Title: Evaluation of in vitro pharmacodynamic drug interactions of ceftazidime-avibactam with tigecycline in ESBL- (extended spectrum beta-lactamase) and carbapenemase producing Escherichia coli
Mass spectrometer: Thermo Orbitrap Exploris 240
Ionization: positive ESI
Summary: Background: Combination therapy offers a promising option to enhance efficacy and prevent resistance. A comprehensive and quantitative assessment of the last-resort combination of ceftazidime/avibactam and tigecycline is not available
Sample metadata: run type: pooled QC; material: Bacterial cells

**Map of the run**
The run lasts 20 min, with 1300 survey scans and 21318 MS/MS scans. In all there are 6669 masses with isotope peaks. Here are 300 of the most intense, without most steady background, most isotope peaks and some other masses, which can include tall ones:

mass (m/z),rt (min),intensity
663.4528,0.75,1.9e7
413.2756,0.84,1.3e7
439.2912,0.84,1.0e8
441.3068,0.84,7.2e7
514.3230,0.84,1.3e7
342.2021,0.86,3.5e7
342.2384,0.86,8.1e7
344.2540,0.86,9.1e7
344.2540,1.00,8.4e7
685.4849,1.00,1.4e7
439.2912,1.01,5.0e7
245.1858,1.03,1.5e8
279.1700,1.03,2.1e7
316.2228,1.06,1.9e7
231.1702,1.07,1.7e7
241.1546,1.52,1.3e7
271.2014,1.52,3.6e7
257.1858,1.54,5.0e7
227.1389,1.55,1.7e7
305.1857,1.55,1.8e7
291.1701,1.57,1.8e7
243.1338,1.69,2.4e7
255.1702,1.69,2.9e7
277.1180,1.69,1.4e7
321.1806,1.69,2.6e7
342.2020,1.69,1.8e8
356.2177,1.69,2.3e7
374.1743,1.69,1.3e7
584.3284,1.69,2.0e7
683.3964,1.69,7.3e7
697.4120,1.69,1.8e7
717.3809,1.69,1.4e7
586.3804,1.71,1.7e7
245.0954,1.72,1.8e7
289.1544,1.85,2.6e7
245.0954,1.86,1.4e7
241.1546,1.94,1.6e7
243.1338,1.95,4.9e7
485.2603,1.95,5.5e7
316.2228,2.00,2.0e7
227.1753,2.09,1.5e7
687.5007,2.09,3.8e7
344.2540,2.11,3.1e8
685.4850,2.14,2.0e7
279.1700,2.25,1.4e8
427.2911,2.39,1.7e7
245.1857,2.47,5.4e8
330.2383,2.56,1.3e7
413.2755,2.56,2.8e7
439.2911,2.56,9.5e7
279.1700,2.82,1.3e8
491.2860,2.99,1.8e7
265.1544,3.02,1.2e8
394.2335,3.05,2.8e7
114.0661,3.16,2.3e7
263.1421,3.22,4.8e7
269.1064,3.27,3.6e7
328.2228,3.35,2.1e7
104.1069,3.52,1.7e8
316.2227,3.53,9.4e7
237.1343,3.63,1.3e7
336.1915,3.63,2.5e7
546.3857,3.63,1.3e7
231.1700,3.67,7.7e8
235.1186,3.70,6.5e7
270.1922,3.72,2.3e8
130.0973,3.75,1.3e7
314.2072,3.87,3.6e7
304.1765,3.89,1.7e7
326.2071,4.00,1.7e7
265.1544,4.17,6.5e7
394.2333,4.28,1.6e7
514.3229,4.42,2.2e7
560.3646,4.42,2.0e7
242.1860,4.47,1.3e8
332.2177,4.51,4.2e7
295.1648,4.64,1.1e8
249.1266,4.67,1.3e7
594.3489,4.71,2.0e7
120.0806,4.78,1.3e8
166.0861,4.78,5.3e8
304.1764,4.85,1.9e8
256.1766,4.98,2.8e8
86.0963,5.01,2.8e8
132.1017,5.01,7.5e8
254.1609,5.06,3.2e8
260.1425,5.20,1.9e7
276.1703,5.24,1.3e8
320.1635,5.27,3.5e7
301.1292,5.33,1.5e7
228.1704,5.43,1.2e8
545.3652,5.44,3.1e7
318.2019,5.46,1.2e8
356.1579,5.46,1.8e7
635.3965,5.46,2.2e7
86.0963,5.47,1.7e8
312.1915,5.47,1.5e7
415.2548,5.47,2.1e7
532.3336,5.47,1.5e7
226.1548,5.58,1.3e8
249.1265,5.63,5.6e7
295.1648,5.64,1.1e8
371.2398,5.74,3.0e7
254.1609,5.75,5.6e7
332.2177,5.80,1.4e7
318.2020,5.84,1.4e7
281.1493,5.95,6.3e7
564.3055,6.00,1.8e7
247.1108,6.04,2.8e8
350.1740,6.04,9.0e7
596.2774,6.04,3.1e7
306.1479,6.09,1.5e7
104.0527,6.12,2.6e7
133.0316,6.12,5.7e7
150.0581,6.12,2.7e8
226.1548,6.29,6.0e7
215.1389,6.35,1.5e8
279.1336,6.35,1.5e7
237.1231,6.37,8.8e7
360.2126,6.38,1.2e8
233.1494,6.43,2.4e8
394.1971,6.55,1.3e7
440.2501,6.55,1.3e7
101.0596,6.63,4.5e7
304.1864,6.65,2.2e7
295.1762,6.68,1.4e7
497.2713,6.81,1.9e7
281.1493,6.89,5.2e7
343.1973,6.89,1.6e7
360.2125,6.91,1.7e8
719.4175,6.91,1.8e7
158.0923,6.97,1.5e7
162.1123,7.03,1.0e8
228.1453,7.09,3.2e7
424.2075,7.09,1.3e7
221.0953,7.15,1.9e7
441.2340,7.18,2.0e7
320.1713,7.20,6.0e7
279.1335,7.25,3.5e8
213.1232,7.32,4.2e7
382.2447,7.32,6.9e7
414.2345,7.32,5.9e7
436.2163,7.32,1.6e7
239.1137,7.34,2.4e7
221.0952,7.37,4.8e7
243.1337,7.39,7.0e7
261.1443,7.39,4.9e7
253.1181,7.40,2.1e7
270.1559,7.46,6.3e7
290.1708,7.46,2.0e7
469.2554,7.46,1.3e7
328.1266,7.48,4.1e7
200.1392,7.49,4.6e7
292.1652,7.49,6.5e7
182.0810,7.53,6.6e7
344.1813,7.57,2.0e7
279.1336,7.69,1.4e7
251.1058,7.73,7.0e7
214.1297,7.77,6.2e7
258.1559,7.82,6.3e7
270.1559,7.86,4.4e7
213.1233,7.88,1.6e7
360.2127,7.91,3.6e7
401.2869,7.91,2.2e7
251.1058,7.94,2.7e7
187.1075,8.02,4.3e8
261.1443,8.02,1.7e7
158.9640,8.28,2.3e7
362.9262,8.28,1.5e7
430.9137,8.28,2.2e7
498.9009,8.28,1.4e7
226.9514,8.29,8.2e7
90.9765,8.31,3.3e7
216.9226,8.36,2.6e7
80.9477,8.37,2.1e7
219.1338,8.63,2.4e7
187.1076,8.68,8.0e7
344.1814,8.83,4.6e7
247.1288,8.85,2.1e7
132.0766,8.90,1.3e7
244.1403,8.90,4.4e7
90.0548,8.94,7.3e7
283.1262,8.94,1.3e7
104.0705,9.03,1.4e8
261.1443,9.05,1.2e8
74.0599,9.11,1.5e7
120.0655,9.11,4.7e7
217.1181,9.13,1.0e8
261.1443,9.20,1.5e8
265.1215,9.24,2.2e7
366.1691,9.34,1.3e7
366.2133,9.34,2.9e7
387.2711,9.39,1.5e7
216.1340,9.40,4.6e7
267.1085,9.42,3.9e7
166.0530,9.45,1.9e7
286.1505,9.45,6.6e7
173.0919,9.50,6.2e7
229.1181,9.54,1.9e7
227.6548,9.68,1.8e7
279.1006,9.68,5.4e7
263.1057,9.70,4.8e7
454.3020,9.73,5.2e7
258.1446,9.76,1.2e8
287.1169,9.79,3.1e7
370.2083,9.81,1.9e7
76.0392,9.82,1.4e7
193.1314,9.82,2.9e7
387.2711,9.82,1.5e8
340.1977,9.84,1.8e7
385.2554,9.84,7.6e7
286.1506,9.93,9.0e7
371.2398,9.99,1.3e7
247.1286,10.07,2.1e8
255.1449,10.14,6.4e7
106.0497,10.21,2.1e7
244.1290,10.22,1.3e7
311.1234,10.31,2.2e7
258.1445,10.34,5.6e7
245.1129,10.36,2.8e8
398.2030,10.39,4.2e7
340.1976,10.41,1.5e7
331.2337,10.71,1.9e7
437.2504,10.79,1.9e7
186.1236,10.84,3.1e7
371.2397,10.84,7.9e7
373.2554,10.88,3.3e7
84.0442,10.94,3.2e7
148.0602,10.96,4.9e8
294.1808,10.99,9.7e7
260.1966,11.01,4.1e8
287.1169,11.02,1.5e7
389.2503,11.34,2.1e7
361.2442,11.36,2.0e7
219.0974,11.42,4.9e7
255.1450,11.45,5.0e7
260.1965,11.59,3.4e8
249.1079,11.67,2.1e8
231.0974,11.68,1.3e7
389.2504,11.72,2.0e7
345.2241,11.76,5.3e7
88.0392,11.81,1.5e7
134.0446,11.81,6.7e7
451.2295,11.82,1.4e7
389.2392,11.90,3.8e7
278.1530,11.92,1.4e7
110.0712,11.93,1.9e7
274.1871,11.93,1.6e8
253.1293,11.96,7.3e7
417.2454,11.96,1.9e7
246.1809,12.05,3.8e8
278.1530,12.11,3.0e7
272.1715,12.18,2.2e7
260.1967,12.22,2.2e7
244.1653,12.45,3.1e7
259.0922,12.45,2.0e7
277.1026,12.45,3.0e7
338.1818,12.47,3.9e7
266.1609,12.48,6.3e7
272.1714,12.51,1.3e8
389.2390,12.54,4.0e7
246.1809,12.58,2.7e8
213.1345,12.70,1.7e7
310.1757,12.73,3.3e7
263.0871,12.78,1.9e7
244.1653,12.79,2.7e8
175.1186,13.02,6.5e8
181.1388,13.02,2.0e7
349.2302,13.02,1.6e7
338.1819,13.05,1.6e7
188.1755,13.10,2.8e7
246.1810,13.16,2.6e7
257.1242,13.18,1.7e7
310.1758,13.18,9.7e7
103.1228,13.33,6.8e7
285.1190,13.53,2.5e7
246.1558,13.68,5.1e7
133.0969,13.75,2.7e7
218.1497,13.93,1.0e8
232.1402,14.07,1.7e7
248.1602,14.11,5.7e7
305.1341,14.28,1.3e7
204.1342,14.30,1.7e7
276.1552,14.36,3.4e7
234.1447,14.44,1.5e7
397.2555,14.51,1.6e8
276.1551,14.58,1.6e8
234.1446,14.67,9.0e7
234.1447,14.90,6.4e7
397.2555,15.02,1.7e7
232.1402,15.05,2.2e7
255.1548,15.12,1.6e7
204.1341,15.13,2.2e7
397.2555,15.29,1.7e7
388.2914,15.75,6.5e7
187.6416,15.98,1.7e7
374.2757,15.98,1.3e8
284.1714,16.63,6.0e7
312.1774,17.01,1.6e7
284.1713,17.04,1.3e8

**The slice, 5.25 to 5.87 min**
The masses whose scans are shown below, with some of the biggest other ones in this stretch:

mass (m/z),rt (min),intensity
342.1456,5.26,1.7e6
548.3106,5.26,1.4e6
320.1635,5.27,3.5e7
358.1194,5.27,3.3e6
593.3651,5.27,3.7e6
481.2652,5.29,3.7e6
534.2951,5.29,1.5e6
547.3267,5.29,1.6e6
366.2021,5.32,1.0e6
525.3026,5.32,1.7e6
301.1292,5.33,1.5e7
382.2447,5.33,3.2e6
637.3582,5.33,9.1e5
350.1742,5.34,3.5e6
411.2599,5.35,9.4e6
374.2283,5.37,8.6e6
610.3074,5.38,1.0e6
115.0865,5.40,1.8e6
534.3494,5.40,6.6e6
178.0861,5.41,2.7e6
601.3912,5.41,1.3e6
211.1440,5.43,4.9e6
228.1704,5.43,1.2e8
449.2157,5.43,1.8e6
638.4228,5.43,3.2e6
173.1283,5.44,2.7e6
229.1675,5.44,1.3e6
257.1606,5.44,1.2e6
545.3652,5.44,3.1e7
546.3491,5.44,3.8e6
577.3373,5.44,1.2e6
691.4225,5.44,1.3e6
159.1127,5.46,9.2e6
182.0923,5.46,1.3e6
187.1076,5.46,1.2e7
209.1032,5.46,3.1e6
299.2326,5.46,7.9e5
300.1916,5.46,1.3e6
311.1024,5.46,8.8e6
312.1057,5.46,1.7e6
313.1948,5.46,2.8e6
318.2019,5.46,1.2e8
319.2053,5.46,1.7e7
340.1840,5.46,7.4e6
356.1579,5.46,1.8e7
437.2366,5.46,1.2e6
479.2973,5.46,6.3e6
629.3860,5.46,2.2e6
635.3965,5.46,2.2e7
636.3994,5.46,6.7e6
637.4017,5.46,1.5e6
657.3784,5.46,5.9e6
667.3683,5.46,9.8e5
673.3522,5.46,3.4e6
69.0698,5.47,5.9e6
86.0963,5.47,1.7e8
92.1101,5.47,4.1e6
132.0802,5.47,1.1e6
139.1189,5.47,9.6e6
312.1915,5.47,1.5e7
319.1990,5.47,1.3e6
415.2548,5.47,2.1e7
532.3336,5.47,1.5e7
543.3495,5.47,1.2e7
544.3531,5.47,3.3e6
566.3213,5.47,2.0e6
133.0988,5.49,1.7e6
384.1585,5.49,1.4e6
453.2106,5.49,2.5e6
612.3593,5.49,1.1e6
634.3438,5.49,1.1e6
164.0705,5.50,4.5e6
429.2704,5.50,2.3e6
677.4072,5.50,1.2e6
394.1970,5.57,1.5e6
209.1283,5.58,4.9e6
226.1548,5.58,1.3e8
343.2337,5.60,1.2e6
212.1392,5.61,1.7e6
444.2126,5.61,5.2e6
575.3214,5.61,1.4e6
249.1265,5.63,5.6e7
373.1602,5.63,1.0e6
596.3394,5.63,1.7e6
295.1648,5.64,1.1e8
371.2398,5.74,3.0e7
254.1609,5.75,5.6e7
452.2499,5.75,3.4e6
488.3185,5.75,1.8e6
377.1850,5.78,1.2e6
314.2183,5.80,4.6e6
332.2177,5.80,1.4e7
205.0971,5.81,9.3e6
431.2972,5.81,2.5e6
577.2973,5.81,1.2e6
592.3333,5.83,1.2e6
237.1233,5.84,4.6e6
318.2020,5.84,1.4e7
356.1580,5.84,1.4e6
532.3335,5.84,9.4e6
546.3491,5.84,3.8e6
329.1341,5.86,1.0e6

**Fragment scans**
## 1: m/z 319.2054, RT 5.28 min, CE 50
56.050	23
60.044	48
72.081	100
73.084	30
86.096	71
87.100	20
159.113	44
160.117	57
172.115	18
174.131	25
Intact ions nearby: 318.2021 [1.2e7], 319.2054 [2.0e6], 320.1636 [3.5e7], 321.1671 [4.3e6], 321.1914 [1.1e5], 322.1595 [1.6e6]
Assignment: Ion C14H28N3O5+, likely [M+H]+ of C14H27N3O5; structure open. What was isolated is the M+1 isotope of that ion.

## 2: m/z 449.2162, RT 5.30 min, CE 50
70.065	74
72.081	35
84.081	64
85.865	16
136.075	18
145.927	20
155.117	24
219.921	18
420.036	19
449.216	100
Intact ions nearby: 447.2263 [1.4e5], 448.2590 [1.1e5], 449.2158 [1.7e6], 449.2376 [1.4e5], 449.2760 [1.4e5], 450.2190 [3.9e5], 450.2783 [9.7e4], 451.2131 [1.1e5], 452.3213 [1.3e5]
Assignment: Tentatively CC(C)C(N)C(=O)NC(C(=O)N1CCCC1C(=O)N1CCCC1C(=O)O)C(C)C or a related isomer (C20H34N4O5, [M+K]+). This ion alone may not settle the call.
Peak assignments:
- 70.065 C4H8N+
- 72.081 C4H10N+
- 84.081 C5H10N+
- 136.075 C8H10NO+
- 155.117 C8H15N2O+
- 449.216 C20H34KN4O5+ precursor

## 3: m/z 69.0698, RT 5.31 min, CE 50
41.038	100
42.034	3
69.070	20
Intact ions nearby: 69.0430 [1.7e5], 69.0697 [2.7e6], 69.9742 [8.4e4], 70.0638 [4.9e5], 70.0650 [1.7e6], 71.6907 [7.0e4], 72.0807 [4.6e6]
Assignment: Composition C5H9+; not identified further.
Peak assignments:
- 41.038 C3H5+
- 69.070 C5H9+ precursor

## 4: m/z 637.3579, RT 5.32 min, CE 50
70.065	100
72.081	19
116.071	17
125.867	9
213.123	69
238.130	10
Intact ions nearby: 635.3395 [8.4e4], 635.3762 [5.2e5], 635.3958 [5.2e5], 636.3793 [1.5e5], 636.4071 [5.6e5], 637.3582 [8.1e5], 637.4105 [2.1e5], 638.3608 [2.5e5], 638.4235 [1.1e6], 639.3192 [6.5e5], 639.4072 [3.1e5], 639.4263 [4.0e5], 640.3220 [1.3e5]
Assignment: By mass alone: 116.071 C5H10NO2+, 72.081 C4H10N+, 70.065 C4H8N+. Possible markers: 70.065 (proline immonium).

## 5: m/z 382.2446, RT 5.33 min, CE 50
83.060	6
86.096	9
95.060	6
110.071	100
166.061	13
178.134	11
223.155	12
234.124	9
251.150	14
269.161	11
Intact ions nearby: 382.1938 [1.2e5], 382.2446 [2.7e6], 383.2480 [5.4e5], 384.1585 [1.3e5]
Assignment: Ion C18H32N5O4+, likely [M+H]+ of C18H31N5O4; structure open.
Structure candidates for C18H31N5O4 [M+H]+, most likely first:
- CC(C)CC(N)C(=O)NC(Cc1cnc[nH]1)C(=O)NC(CC(C)C)C(=O)O (0.15)
- CCC(C)C(NC(=O)C(Cc1cnc[nH]1)NC(=O)C(N)CC(C)C)C(=O)O (0.09)
- CCC(C)C(N)C(=O)NC(Cc1cnc[nH]1)C(=O)NC(CC(C)C)C(=O)O (0.05)
- CCC(C)C(N)C(=O)NC(Cc1cnc[nH]1)C(=O)NC(C(=O)O)C(C)CC (0.04)
- none of these (0.67)
Peak assignments:
- 83.060 C4H7N2+
- 86.096 C5H12N+
- 95.060 C5H7N2+
- 110.071 C5H8N3+
- 166.061 C7H8N3O2+
- 178.134 C10H16N3+
- 223.155 C11H19N4O+
- 234.124 C12H16N3O2+
- 251.150 C12H19N4O2+
- 269.161 C12H21N4O3+

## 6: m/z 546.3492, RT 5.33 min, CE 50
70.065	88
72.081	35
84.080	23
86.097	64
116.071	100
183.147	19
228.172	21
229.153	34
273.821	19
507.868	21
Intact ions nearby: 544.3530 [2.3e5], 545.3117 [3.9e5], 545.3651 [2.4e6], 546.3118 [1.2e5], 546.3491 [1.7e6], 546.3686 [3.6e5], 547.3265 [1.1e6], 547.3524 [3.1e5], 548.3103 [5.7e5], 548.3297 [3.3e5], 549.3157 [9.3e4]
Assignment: By mass alone: 116.071 C5H10NO2+, 86.097 C5H12N+, 84.080 C5H10N+, 72.081 C4H10N+, 70.065 C4H8N+. Possible markers: 86.097 (leucine or isoleucine immonium), 84.080 (lysine or pipecolate immonium), 70.065 (proline immonium).

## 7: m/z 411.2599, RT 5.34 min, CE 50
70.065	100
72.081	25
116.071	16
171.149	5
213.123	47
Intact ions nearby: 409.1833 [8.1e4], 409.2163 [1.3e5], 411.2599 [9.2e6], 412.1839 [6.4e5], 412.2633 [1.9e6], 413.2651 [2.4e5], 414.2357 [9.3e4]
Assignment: Elutes with scan 2, and together they fit one molecule, C20H34N4O5, as [M+K]+ there and [M+H]+ here. Tentatively CC(C)C(N)C(=O)NC(C(=O)N1CCCC1C(=O)N1CCCC1C(=O)O)C(C)C or a related isomer (C20H34N4O5, [M+H]+).
Peak assignments:
- 70.065 C4H8N+
- 72.081 C4H10N+
- 116.071 C5H10NO2+
- 171.149 C9H19N2O+
- 213.123 C10H17N2O3+

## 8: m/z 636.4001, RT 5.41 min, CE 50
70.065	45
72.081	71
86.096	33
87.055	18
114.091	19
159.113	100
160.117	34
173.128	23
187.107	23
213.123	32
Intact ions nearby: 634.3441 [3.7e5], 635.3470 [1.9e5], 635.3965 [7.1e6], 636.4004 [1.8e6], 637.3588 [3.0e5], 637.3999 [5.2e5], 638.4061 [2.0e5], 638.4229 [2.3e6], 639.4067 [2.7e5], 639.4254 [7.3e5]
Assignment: Tentative formulas, best first: C37H54N3O6+, score 0.42. By mass alone: 173.128 C8H17N2O2+, 159.113 C7H15N2O2+, 114.091 C6H12NO+, 87.055 C3H7N2O+, 86.096 C5H12N+, 72.081 C4H10N+, 70.065 C4H8N+. Possible markers: 86.096 (leucine or isoleucine immonium), 70.065 (proline immonium).

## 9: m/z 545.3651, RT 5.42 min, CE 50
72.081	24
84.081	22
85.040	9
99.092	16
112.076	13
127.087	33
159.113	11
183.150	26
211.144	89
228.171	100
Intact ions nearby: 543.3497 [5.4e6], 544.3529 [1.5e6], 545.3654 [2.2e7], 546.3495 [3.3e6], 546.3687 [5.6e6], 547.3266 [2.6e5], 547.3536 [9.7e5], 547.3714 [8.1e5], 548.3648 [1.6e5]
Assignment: Tentative formulas, best first: C25H49N6O7+, score 0.15. By mass alone: 159.113 C7H15N2O2+, 127.087 C6H11N2O+, 112.076 C6H10NO+, 99.092 C5H11N2+, 85.040 C3H5N2O+, 84.081 C5H10N+, 72.081 C4H10N+. Possible markers: 84.081 (lysine or pipecolate immonium).

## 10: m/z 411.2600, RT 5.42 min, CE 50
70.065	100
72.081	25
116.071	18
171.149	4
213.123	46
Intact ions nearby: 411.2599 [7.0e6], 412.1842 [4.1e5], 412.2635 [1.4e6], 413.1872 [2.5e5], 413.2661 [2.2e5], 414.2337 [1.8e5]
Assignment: Comes out with scan 2, and the two masses fit one molecule, C20H34N4O5, as [M+K]+ there and [M+H]+ here. Tentatively CC(C)C(N)C(=O)NC(C(=O)N1CCCC1C(=O)N1CCCC1C(=O)O)C(C)C or a related isomer (C20H34N4O5, [M+H]+).
Peak assignments:
- 70.065 C4H8N+
- 72.081 C4H10N+
- 116.071 C5H10NO2+
- 213.123 C10H17N2O3+

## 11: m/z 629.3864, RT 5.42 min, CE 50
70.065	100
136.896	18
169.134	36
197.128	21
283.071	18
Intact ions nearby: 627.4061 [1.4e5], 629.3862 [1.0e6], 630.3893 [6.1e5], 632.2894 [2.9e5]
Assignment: Best ion formula, uncertain: C29H53N6O9+.
Structure candidates for C29H52N6O9 [M+H]+, most likely first:
- CCC(C)C(NC(=O)C(NC(=O)C1CCCN1C(=O)C(N)C(C)O)C(C)C)C(=O)NC(C(=O)NC(CO)C(=O)O)C(C)CC (in silico) (0.10)
- none of these (0.90)
Peak assignments:
- 70.065 C4H8N+
- 169.134 C9H17N2O+
- 197.128 C10H17N2O2+
- 283.071 C15H11N2O4+

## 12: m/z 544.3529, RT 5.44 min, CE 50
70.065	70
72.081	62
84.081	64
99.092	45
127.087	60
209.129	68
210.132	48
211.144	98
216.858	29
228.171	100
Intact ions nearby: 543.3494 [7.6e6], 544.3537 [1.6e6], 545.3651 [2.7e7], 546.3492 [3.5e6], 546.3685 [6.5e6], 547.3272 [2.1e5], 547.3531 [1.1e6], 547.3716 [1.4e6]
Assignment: Tentative formulas, best first: C34H46N3O3+, score 0.38. By mass alone: 127.087 C6H11N2O+, 84.081 C5H10N+, 72.081 C4H10N+, 70.065 C4H8N+. Possible markers: 84.081 (lysine or pipecolate immonium), 70.065 (proline immonium).

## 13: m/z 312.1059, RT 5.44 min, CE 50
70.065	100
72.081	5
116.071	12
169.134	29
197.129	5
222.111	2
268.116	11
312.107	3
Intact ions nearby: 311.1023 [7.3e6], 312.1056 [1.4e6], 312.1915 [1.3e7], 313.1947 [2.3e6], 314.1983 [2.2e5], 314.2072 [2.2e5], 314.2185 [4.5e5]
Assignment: Composition C17H15N2O4+; not identified further. What was isolated is the M+1 isotope of that ion. The spectrum may be mixed.

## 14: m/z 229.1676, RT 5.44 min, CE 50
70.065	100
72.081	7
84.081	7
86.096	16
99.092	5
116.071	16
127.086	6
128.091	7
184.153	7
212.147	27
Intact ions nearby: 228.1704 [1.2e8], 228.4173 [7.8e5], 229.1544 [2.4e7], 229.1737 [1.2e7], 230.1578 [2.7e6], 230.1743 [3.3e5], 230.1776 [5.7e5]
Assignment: By mass alone: 127.086 C6H11N2O+, 116.071 C5H10NO2+, 99.092 C5H11N2+, 86.096 C5H12N+, 84.081 C5H10N+, 72.081 C4H10N+, 70.065 C4H8N+. Possible markers: 86.096 (leucine or isoleucine immonium), 70.065 (proline immonium). The spectrum may be mixed.

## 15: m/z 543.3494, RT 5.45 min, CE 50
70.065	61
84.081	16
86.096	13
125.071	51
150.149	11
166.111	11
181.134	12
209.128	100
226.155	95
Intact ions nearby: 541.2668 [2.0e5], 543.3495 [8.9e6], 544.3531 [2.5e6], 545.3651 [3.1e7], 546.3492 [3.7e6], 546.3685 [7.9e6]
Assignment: Tentative formulas, best first: C25H47N6O7+, score 0.52. If right, neutral C25H46N6O7, [M+H]+. If C25H47N6O7+: fragments: 226.155 C11H20N3O2+, 209.128 C11H17N2O2+, 181.134 C10H17N2O+, 125.071 C6H9N2O+, 86.096 C5H12N+, 84.081 C5H10N+, 70.065 C4H8N+.

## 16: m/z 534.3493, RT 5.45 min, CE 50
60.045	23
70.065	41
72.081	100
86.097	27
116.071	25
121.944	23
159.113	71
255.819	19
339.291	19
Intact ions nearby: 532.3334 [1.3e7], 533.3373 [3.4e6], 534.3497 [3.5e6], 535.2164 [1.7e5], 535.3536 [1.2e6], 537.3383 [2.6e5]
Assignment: By mass alone: 159.113 C7H15N2O2+, 116.071 C5H10NO2+, 86.097 C5H12N+, 72.081 C4H10N+, 70.065 C4H8N+, 60.045 C2H6NO+. Possible markers: 86.097 (leucine or isoleucine immonium), 70.065 (proline immonium).

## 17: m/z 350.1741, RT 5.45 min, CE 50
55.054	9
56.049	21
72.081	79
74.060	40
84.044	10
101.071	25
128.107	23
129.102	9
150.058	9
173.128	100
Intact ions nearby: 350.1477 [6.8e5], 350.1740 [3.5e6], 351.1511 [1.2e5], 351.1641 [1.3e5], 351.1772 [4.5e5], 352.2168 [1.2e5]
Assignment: Tentatively Thr-Val-Met, CSCCC(NC(=O)C(NC(=O)C(N)C(C)O)C(C)C)C(=O)O or a related isomer (C14H27N3O5S, [M+H]+). Class: Carboxylic acids and derivatives.
Peak assignments:
- 55.054 C4H7+
- 56.049 C3H6N+
- 72.081 C4H10N+
- 74.060 C3H8NO+
- 84.044 C4H6NO+
- 101.071 C4H9N2O+
- 128.107 C7H14NO+
- 129.102 C6H13N2O+
- 150.058 C5H12NO2S+
- 173.128 C8H17N2O2+

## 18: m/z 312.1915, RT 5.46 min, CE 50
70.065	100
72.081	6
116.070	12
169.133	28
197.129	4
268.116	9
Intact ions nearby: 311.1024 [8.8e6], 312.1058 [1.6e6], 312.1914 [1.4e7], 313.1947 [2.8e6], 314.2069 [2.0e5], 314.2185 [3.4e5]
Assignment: Tentatively Pro-Val-Pro, CC(C)C(NC(=O)C1CCCN1)C(=O)N1CCCC1C(=O)O or a related isomer (C15H25N3O4, [M+H]+). Class: Carboxylic acids and derivatives.
Peak assignments:
- 70.065 C4H8N+
- 72.081 C4H10N+
- 116.070 C5H10NO2+
- 169.133 C9H17N2O+
- 197.129 C10H17N2O2+

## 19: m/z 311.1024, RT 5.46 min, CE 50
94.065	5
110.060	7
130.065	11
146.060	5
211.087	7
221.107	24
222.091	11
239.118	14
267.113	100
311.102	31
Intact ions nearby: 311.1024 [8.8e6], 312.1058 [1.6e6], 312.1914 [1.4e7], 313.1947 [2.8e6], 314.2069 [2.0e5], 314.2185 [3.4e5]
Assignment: Ion C17H15N2O4+, likely [M+H]+ of C17H14N2O4; structure open.
Peak assignments:
- 94.065 C6H8N+
- 110.060 C6H8NO+
- 130.065 C9H8N+
- 146.060 C9H8NO+
- 211.087 C13H11N2O+
- 221.107 C15H13N2+
- 222.091 C15H12NO+
- 239.118 C15H15N2O+
- 267.113 C16H15N2O2+
- 311.102 C17H15N2O4+ precursor

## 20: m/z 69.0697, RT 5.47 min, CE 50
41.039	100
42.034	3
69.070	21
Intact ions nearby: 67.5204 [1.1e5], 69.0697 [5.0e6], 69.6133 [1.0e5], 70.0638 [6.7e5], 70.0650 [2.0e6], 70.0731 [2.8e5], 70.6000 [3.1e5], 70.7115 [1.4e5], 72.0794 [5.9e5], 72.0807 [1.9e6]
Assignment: Composition C5H9+; not identified further.
Structure candidates for C5H10O [M+H-H2O]+, most likely first:
- 2-methyl-3-buten-2-ol, C=CC(C)(C)O (0.16)
- 1-methylcyclobutan-1-ol, CC1(O)CCC1 (0.03)
- none of these (0.81)
Peak assignments:
- 41.039 C3H5+
- 69.070 C5H9+ precursor

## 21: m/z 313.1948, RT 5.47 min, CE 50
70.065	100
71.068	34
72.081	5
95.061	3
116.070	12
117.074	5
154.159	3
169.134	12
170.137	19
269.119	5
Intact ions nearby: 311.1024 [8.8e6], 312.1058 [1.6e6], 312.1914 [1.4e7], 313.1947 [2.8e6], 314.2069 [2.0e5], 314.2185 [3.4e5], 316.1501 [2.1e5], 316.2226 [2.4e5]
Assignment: Tentatively Pro-Val-Pro, CC(C)C(NC(=O)C1CCCN1)C(=O)N1CCCC1C(=O)O or a related isomer (C15H25N3O4, [M+H]+). What was isolated is the M+1 isotope of that ion.

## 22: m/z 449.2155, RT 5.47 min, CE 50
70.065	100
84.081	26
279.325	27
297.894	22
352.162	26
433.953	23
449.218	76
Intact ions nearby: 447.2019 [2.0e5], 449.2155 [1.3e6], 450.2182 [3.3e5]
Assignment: Ion C20H34KN4O5+, likely [M+K]+ of C20H34N4O5; structure open. This ion alone may not settle the call.
Peak assignments:
- 70.065 C4H8N+
- 84.081 C5H10N+
- 449.218 C20H34KN4O5+ precursor

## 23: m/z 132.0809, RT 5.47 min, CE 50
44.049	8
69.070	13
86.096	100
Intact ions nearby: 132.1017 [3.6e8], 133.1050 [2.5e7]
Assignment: Best ion formula, uncertain: C9H10N+. Possibly formed in the source. Much of the strong signal is not assigned to this ion. The spectrum may be mixed.

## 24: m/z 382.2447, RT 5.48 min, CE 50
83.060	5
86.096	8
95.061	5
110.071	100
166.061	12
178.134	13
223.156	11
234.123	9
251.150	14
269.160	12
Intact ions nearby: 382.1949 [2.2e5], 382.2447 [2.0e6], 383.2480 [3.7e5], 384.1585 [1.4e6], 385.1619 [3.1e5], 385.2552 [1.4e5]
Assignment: Ion C18H32N5O4+, likely [M+H]+ of C18H31N5O4; structure open. Class: Polypeptides.
Structure candidates for C18H31N5O4 [M+H]+, most likely first:
- CC(C)CC(N)C(=O)NC(Cc1cnc[nH]1)C(=O)NC(CC(C)C)C(=O)O (0.15)
- CCC(C)C(NC(=O)C(Cc1cnc[nH]1)NC(=O)C(N)CC(C)C)C(=O)O (0.09)
- CCC(C)C(N)C(=O)NC(Cc1cnc[nH]1)C(=O)NC(CC(C)C)C(=O)O (0.05)
- CCC(C)C(N)C(=O)NC(Cc1cnc[nH]1)C(=O)NC(C(=O)O)C(C)CC (0.04)
- none of these (0.67)
Peak assignments:
- 83.060 C4H7N2+
- 86.096 C5H12N+
- 95.061 C5H7N2+
- 110.071 C5H8N3+
- 166.061 C7H8N3O2+
- 178.134 C10H16N3+
- 223.156 C11H19N4O+
- 234.123 C12H16N3O2+
- 251.150 C12H19N4O2+
- 269.160 C12H21N4O3+

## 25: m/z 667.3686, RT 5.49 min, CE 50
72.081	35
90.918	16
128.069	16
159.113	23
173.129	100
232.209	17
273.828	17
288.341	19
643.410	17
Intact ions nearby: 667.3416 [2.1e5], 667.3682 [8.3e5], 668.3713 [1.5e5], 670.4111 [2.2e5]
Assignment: By mass alone: 173.129 C8H17N2O2+, 159.113 C7H15N2O2+, 72.081 C4H10N+.

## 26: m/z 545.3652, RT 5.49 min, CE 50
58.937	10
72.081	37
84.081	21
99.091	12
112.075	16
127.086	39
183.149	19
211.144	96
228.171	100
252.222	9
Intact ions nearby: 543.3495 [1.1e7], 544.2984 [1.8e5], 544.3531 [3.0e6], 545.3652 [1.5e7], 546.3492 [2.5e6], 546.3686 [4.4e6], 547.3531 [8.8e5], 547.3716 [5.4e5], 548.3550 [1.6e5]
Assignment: By mass alone: 112.075 C6H10NO+, 99.091 C5H11N2+, 84.081 C5H10N+, 72.081 C4H10N+. Possible markers: 84.081 (lysine or pipecolate immonium).

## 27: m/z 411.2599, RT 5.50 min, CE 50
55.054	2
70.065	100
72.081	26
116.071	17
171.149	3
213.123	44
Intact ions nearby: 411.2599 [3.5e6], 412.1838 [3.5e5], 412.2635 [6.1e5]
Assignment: Appears at about the same time as scan 2, and the two masses fit one molecule, C20H34N4O5, as [M+K]+ there and [M+H]+ here. Tentatively CC(C)C(N)C(=O)NC(C(=O)N1CCCC1C(=O)N1CCCC1C(=O)O)C(C)C or a related isomer (C20H34N4O5, [M+H]+).
Peak assignments:
- 70.065 C4H8N+
- 72.081 C4H10N+
- 116.071 C5H10NO2+
- 213.123 C10H17N2O3+

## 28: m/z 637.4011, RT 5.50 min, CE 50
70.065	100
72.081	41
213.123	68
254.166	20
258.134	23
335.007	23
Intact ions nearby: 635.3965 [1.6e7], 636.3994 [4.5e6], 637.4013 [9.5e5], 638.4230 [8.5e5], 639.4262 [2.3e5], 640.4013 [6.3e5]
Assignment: By mass alone: 72.081 C4H10N+, 70.065 C4H8N+. Possible markers: 70.065 (proline immonium).

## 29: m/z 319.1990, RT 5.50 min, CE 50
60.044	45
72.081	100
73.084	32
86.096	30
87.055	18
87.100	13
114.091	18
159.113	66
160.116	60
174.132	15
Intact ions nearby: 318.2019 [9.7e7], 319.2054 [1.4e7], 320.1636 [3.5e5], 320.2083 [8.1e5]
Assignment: By mass alone: 159.113 C7H15N2O2+, 114.091 C6H12NO+, 87.055 C3H7N2O+, 86.096 C5H12N+, 72.081 C4H10N+, 60.044 C2H6NO+. Possible markers: 86.096 (leucine or isoleucine immonium). The spectrum may be mixed.

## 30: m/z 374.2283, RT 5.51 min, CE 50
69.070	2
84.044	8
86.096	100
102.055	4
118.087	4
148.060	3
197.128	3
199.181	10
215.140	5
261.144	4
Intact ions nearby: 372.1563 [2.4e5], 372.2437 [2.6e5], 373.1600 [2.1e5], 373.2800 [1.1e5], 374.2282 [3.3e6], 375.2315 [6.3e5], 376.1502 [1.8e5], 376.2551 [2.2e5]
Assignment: Tentatively Ile-Ile-Glu, CCC(C)C(N)C(=O)NC(C(=O)NC(CCC(=O)O)C(=O)O)C(C)CC or a related isomer (C17H31N3O6, [M+H]+).
Structure candidates for C17H31N3O6 [M+H]+, most likely first:
- Ile-Ile-Glu, CCC(C)C(N)C(=O)NC(C(=O)NC(CCC(=O)O)C(=O)O)C(C)CC (0.16)
- Leu-Leu-Glu, CC(C)CC(N)C(=O)NC(CC(C)C)C(=O)NC(CCC(=O)O)C(=O)O (0.10)
- Ile-Leu-Glu, CCC(C)C(N)C(=O)NC(CC(C)C)C(=O)NC(CCC(=O)O)C(=O)O (0.07)
- Leu-Ile-Glu, CCC(C)C(NC(=O)C(N)CC(C)C)C(=O)NC(CCC(=O)O)C(=O)O (0.05)
- none of these (0.62)
Peak assignments:
- 84.044 C4H6NO+
- 86.096 C5H12N+
- 199.181 C11H23N2O+
- 215.140 C10H19N2O3+

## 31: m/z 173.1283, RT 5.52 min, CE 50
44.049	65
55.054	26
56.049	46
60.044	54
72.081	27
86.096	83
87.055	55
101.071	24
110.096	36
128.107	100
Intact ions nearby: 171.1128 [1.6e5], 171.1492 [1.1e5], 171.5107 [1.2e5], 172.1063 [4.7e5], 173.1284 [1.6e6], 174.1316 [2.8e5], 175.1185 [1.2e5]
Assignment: Ion C8H17N2O2+, likely [M+H]+ of C8H16N2O2; structure open.
Peak assignments:
- 44.049 C2H6N+
- 55.054 C4H7+
- 56.049 C3H6N+
- 60.044 C2H6NO+
- 72.081 C4H10N+
- 86.096 C5H12N+
- 87.055 C3H7N2O+
- 101.071 C4H9N2O+
- 110.096 C7H12N+
- 128.107 C7H14NO+

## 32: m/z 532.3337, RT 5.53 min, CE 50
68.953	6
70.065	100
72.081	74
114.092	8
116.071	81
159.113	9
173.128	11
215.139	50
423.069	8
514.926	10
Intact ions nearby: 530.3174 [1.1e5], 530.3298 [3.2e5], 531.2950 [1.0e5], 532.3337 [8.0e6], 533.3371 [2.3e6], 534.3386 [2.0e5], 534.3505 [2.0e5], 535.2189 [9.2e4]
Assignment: Tentative formulas, best first: C24H46N5O8+, score 0.14. By mass alone: 173.128 C8H17N2O2+, 159.113 C7H15N2O2+, 116.071 C5H10NO2+, 72.081 C4H10N+, 70.065 C4H8N+. Possible markers: 70.065 (proline immonium).

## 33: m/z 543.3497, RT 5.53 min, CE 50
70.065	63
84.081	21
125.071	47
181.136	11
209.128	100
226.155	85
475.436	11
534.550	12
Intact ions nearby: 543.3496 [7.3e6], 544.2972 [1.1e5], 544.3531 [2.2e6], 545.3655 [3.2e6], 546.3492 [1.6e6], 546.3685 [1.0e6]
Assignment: Tentative formulas, best first: C25H47N6O7+, score 0.73. If right, neutral C25H46N6O7, [M+H]+. If C25H47N6O7+: fragments: 226.155 C11H20N3O2+, 209.128 C11H17N2O2+, 125.071 C6H9N2O+, 84.081 C5H10N+, 70.065 C4H8N+.

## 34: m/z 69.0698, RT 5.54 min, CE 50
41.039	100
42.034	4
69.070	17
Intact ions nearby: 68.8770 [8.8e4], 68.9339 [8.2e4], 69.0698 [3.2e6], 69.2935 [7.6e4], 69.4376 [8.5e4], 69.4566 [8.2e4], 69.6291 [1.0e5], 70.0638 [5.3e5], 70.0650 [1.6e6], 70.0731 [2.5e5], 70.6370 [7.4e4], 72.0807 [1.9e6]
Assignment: Best ion formula, uncertain: C5H9+.
Structure candidates for C5H10O [M+H-H2O]+, most likely first:
- 2-methyl-3-buten-2-ol, C=CC(C)(C)O (0.11)
- PRENOL, CC(C)=CCO (0.04)
- none of these (0.85)
Peak assignments:
- 41.039 C3H5+
- 69.070 C5H9+ precursor

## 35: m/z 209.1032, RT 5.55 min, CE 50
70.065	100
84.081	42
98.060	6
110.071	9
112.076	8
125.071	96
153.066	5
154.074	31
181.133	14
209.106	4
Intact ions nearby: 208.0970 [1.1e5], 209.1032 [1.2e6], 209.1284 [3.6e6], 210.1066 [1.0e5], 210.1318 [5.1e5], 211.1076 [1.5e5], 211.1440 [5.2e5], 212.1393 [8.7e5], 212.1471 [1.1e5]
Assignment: Best ion formula, uncertain: C9H13N4O2+. The spectrum may be mixed.
Peak assignments:
- 70.065 C4H8N+
- 84.081 C5H10N+
- 98.060 C5H8NO+
- 110.071 C5H8N3+
- 112.076 C6H10NO+
- 125.071 C6H9N2O+
- 153.066 C7H9N2O2+
- 154.074 C7H10N2O2+•

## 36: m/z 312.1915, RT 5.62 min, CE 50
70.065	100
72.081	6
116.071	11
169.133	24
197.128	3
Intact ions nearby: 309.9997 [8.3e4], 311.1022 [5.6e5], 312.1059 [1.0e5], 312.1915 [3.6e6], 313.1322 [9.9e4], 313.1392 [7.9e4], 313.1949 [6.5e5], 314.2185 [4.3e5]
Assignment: Tentatively Pro-Val-Pro, CC(C)C(NC(=O)C1CCCN1)C(=O)N1CCCC1C(=O)O or a related isomer (C15H25N3O4, [M+H]+).
Peak assignments:
- 70.065 C4H8N+
- 72.081 C4H10N+
- 116.071 C5H10NO2+
- 169.133 C9H17N2O+

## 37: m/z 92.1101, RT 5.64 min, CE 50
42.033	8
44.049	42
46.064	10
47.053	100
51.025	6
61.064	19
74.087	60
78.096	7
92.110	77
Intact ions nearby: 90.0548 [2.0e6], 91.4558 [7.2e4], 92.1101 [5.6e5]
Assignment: Precursor loses C2H7N to 47.053.

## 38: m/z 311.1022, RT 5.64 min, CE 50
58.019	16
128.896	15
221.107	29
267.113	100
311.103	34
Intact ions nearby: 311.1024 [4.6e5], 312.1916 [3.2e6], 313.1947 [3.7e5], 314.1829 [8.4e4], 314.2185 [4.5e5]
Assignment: Ion C17H15N2O4+, likely [M+H]+ of C17H14N2O4; structure open.
Structure candidates for C17H14N2O4 [M+H]+, most likely first:
- Cc1ccc2nc(-c3ccc(C(=O)O)cc3)c(CC(=O)O)n2c1 (in silico) (0.13)
- Cc1ccc(-c2nc3ccc(C(=O)O)cn3c2CC(=O)O)cc1 (in silico) (0.03)
- none of these (0.84)
Peak assignments:
- 221.107 C15H13N2+
- 267.113 C16H15N2O2+
- 311.103 C17H15N2O4+ precursor

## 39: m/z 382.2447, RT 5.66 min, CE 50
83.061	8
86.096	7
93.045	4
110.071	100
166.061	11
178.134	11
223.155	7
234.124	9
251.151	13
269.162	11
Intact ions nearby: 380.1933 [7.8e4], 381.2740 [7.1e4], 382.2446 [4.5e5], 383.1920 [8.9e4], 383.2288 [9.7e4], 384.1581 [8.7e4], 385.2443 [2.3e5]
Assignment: Ion C18H32N5O4+, likely [M+H]+ of C18H31N5O4; structure open.
Structure candidates for C18H31N5O4 [M+H]+, most likely first:
- CC(C)CC(N)C(=O)NC(Cc1cnc[nH]1)C(=O)NC(CC(C)C)C(=O)O (0.15)
- CCC(C)C(NC(=O)C(Cc1cnc[nH]1)NC(=O)C(N)CC(C)C)C(=O)O (0.09)
- CCC(C)C(N)C(=O)NC(Cc1cnc[nH]1)C(=O)NC(CC(C)C)C(=O)O (0.05)
- CCC(C)C(N)C(=O)NC(Cc1cnc[nH]1)C(=O)NC(C(=O)O)C(C)CC (0.04)
- none of these (0.67)
Peak assignments:
- 83.061 C4H7N2+
- 86.096 C5H12N+
- 110.071 C5H8N3+
- 166.061 C7H8N3O2+
- 178.134 C10H16N3+
- 223.155 C11H19N4O+
- 234.124 C12H16N3O2+
- 251.151 C14H21NO3+•
- 269.162 C14H23NO4+•

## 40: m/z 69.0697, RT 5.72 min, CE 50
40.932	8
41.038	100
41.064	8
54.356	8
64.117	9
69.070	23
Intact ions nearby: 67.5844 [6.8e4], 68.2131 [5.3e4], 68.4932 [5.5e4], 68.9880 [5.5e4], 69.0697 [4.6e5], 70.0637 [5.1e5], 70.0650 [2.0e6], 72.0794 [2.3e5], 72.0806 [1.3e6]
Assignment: Best ion formula, uncertain: C5H9+.
Peak assignments:
- 41.038 C3H5+
- 69.070 C5H9+ precursor

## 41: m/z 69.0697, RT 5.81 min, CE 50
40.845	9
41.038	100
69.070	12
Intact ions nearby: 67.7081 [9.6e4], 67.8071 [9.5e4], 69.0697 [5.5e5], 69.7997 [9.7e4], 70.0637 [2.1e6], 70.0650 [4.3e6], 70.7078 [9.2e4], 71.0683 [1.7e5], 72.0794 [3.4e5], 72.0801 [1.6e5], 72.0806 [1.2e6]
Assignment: Composition C5H9+; not identified further. This scan alone may not settle the call.
Peak assignments:
- 41.038 C3H5+
- 69.070 C5H9+ precursor

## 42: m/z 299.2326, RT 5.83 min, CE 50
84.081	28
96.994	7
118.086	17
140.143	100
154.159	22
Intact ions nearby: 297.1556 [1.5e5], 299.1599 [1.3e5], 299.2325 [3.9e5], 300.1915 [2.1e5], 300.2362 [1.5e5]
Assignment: Best ion formula, uncertain: C16H31N2O3+.
Structure candidates for C16H30N2O3 [M+H]+, most likely first:
- CC(C)=CCCC(C)CNCC(=O)NC(C(=O)O)C(C)C (0.19)
- none of these (0.81)
Peak assignments:
- 84.081 C5H10N+
- 118.086 C5H12NO2+
- 140.143 C9H18N+
- 154.159 C10H20N+

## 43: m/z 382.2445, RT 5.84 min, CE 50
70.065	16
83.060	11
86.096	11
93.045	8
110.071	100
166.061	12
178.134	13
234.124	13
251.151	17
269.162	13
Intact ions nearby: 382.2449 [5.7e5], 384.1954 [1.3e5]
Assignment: Ion C18H32N5O4+, likely [M+H]+ of C18H31N5O4; structure open. Class: Polypeptides.
Structure candidates for C18H31N5O4 [M+H]+, most likely first:
- CC(C)CC(N)C(=O)NC(Cc1cnc[nH]1)C(=O)NC(CC(C)C)C(=O)O (0.15)
- CCC(C)C(NC(=O)C(Cc1cnc[nH]1)NC(=O)C(N)CC(C)C)C(=O)O (0.09)
- CCC(C)C(N)C(=O)NC(Cc1cnc[nH]1)C(=O)NC(CC(C)C)C(=O)O (0.05)
- CCC(C)C(N)C(=O)NC(Cc1cnc[nH]1)C(=O)NC(C(=O)O)C(C)CC (0.04)
- none of these (0.67)
Peak assignments:
- 70.065 C4H8N+
- 83.060 C4H7N2+
- 86.096 C5H12N+
- 93.045 C5H5N2+
- 110.071 C5H8N3+
- 166.061 C7H8N3O2+
- 178.134 C10H16N3+
- 234.124 C12H16N3O2+
- 251.151 C12H19N4O2+
- 269.162 C14H23NO4+•

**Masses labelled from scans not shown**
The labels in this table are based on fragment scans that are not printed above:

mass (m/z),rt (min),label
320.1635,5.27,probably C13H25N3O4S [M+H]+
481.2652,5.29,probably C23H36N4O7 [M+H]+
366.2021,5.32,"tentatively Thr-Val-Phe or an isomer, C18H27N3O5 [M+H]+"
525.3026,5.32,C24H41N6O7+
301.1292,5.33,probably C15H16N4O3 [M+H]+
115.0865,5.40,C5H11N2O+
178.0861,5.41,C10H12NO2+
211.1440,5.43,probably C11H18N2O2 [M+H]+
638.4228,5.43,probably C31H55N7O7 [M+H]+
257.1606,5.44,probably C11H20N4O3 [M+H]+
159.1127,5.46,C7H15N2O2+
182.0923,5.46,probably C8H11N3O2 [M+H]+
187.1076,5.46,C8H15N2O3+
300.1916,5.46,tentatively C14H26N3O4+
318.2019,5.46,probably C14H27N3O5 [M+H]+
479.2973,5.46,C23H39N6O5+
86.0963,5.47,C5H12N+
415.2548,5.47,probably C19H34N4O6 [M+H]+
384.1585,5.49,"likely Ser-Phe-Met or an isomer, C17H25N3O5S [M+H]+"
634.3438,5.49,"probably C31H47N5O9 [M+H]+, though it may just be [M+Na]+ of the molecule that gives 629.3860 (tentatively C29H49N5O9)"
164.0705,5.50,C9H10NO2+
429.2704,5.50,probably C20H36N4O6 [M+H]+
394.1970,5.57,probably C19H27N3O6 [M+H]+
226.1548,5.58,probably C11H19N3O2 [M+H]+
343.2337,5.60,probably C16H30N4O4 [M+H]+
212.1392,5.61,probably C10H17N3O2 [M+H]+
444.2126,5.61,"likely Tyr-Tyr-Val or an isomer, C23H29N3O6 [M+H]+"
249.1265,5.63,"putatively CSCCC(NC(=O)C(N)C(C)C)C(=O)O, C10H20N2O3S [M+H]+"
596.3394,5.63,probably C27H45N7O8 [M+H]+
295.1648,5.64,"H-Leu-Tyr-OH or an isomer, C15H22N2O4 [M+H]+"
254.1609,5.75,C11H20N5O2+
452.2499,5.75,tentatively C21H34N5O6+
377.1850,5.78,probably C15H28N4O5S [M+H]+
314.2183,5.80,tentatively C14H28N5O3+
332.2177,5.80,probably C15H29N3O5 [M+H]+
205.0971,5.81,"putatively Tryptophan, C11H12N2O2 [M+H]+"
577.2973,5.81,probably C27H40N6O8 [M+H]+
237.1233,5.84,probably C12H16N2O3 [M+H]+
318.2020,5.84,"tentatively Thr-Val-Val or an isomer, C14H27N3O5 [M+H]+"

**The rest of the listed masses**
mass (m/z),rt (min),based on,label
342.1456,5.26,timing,probably [M+Na]+ of the molecule that gives 320.1635 (C13H25N3O4S)
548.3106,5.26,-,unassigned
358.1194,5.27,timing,probably [M+K]+ of the molecule that gives 320.1635 (C13H25N3O4S)
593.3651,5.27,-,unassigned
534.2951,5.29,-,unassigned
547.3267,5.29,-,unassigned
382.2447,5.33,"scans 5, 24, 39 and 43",probably C18H31N5O4 [M+H]+
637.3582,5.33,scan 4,unassigned
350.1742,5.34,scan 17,"tentatively Thr-Val-Met or an isomer, C14H27N3O5S [M+H]+"
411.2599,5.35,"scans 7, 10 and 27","tentatively CC(C)C(N)C(=O)NC(C(=O)N1CCCC1C(=O)N1CCCC1C(=O)O)C(C)C or an isomer, C20H34N4O5 [M+H]+"
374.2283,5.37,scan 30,"tentatively Ile-Ile-Glu or an isomer, C17H31N3O6 [M+H]+"
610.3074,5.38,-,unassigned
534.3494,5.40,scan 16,unassigned
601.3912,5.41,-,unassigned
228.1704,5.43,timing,probably [M+NH4]+ of the molecule that gives 211.1440 (C11H18N2O2)
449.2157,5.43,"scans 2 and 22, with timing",probably [M+K]+ of the molecule that gives 411.2599 (C20H34N4O5)
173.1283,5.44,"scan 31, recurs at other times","probably C8H16N2O2 [M+H]+ (perhaps background, or a peak's tail)"
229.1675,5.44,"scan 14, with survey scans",probably an isotope peak of 228.1704
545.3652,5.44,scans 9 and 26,unassigned
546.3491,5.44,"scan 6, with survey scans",probably an isotope peak of 543.3495
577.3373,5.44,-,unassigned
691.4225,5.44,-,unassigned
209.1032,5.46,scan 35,tentatively C9H13N4O2+ (the spectrum may be mixed)
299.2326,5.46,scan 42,tentatively C16H31N2O3+
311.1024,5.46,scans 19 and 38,probably C17H14N2O4 [M+H]+
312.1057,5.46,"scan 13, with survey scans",probably an isotope peak of 311.1024
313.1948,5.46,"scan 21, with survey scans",probably an isotope peak of 312.1915
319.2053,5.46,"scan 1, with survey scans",probably an isotope peak of 318.2019
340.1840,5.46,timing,probably [M+Na]+ of the molecule that gives 318.2019 (C14H27N3O5)
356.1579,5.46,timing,probably [M+K]+ of the molecule that gives 318.2019 (C14H27N3O5)
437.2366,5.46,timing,probably [M+Na]+ of the molecule that gives 415.2548 (C19H34N4O6)
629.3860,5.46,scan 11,"tentatively C29H53N6O9+, which with 612.3593 fits [M+NH4]+ of C29H49N5O9"
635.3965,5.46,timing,probably [2M+H]+ of the molecule that gives 318.2019 (C14H27N3O5)
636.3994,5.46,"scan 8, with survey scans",probably an isotope peak of 635.3965
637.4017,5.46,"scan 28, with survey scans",probably an isotope peak of 635.3965
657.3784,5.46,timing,probably [2M+Na]+ of the molecule that gives 318.2019 (C14H27N3O5)
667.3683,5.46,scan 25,unassigned
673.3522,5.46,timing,probably [2M+K]+ of the molecule that gives 318.2019 (C14H27N3O5)
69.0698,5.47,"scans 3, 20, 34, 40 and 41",C5H9+
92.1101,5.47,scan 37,unassigned
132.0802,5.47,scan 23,tentatively C9H10N+ (the spectrum may be mixed)
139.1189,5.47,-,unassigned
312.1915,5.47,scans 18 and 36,"tentatively Pro-Val-Pro or an isomer, C15H25N3O4 [M+H]+"
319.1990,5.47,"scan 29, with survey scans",probably an isotope peak of 318.2019
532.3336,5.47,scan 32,unassigned
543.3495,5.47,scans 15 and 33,unassigned
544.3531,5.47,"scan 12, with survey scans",probably an isotope peak of 543.3495
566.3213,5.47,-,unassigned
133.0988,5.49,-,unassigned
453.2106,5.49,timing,probably [M+K]+ of the molecule that gives 415.2548 (C19H34N4O6)
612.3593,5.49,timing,probably [M+H]+ of the molecule that gives 629.3860 (tentatively C29H49N5O9)
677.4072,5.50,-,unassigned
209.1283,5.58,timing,probably [M+H-NH3]+ of the molecule that gives 226.1548 (C11H19N3O2)
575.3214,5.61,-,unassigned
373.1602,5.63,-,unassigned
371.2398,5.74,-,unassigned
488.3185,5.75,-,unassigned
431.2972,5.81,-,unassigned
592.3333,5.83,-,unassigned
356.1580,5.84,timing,probably [M+K]+ of the molecule that gives 318.2020 (tentatively Thr-Val-Val or an isomer)
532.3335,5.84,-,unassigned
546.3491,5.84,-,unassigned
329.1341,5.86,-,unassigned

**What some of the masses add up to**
- At 5.27 min, 3 masses probably come from one molecule, C13H25N3O4S: 320.1635 [M+H]+, 342.1456 [M+Na]+ and 358.1194 [M+K]+.
- At 5.35 min, 2 masses probably come from one molecule, tentatively CC(C)C(N)C(=O)NC(C(=O)N1CCCC1C(=O)N1CCCC1C(=O)O)C(C)C or an isomer (C20H34N4O5): 411.2599 [M+H]+ and 449.2157 [M+K]+.
- At 5.43 min, 2 masses probably come from one molecule, C11H18N2O2: 211.1440 [M+H]+ and 228.1704 [M+NH4]+.
- At 5.46 min, 6 masses probably come from one molecule, C14H27N3O5: 318.2019 [M+H]+, 340.1840 [M+Na]+, 356.1579 [M+K]+, 635.3965 [2M+H]+, 657.3784 [2M+Na]+ and 673.3522 [2M+K]+.
- At 5.46 min, 2 masses probably come from one molecule, C29H49N5O9: 629.3860 [M+NH4]+ and 612.3593 [M+H]+.
- At 5.47 min, 3 masses probably come from one molecule, C19H34N4O6: 415.2548 [M+H]+, 437.2366 [M+Na]+ and 453.2106 [M+K]+.
- At 5.58 min, 2 masses probably come from one molecule, C11H19N3O2: 226.1548 [M+H]+ and 209.1283 [M+H-NH3]+.
- At 5.84 min, 2 masses probably come from one molecule, tentatively Thr-Val-Val or an isomer (C14H27N3O5): 318.2020 [M+H]+ and 356.1580 [M+K]+.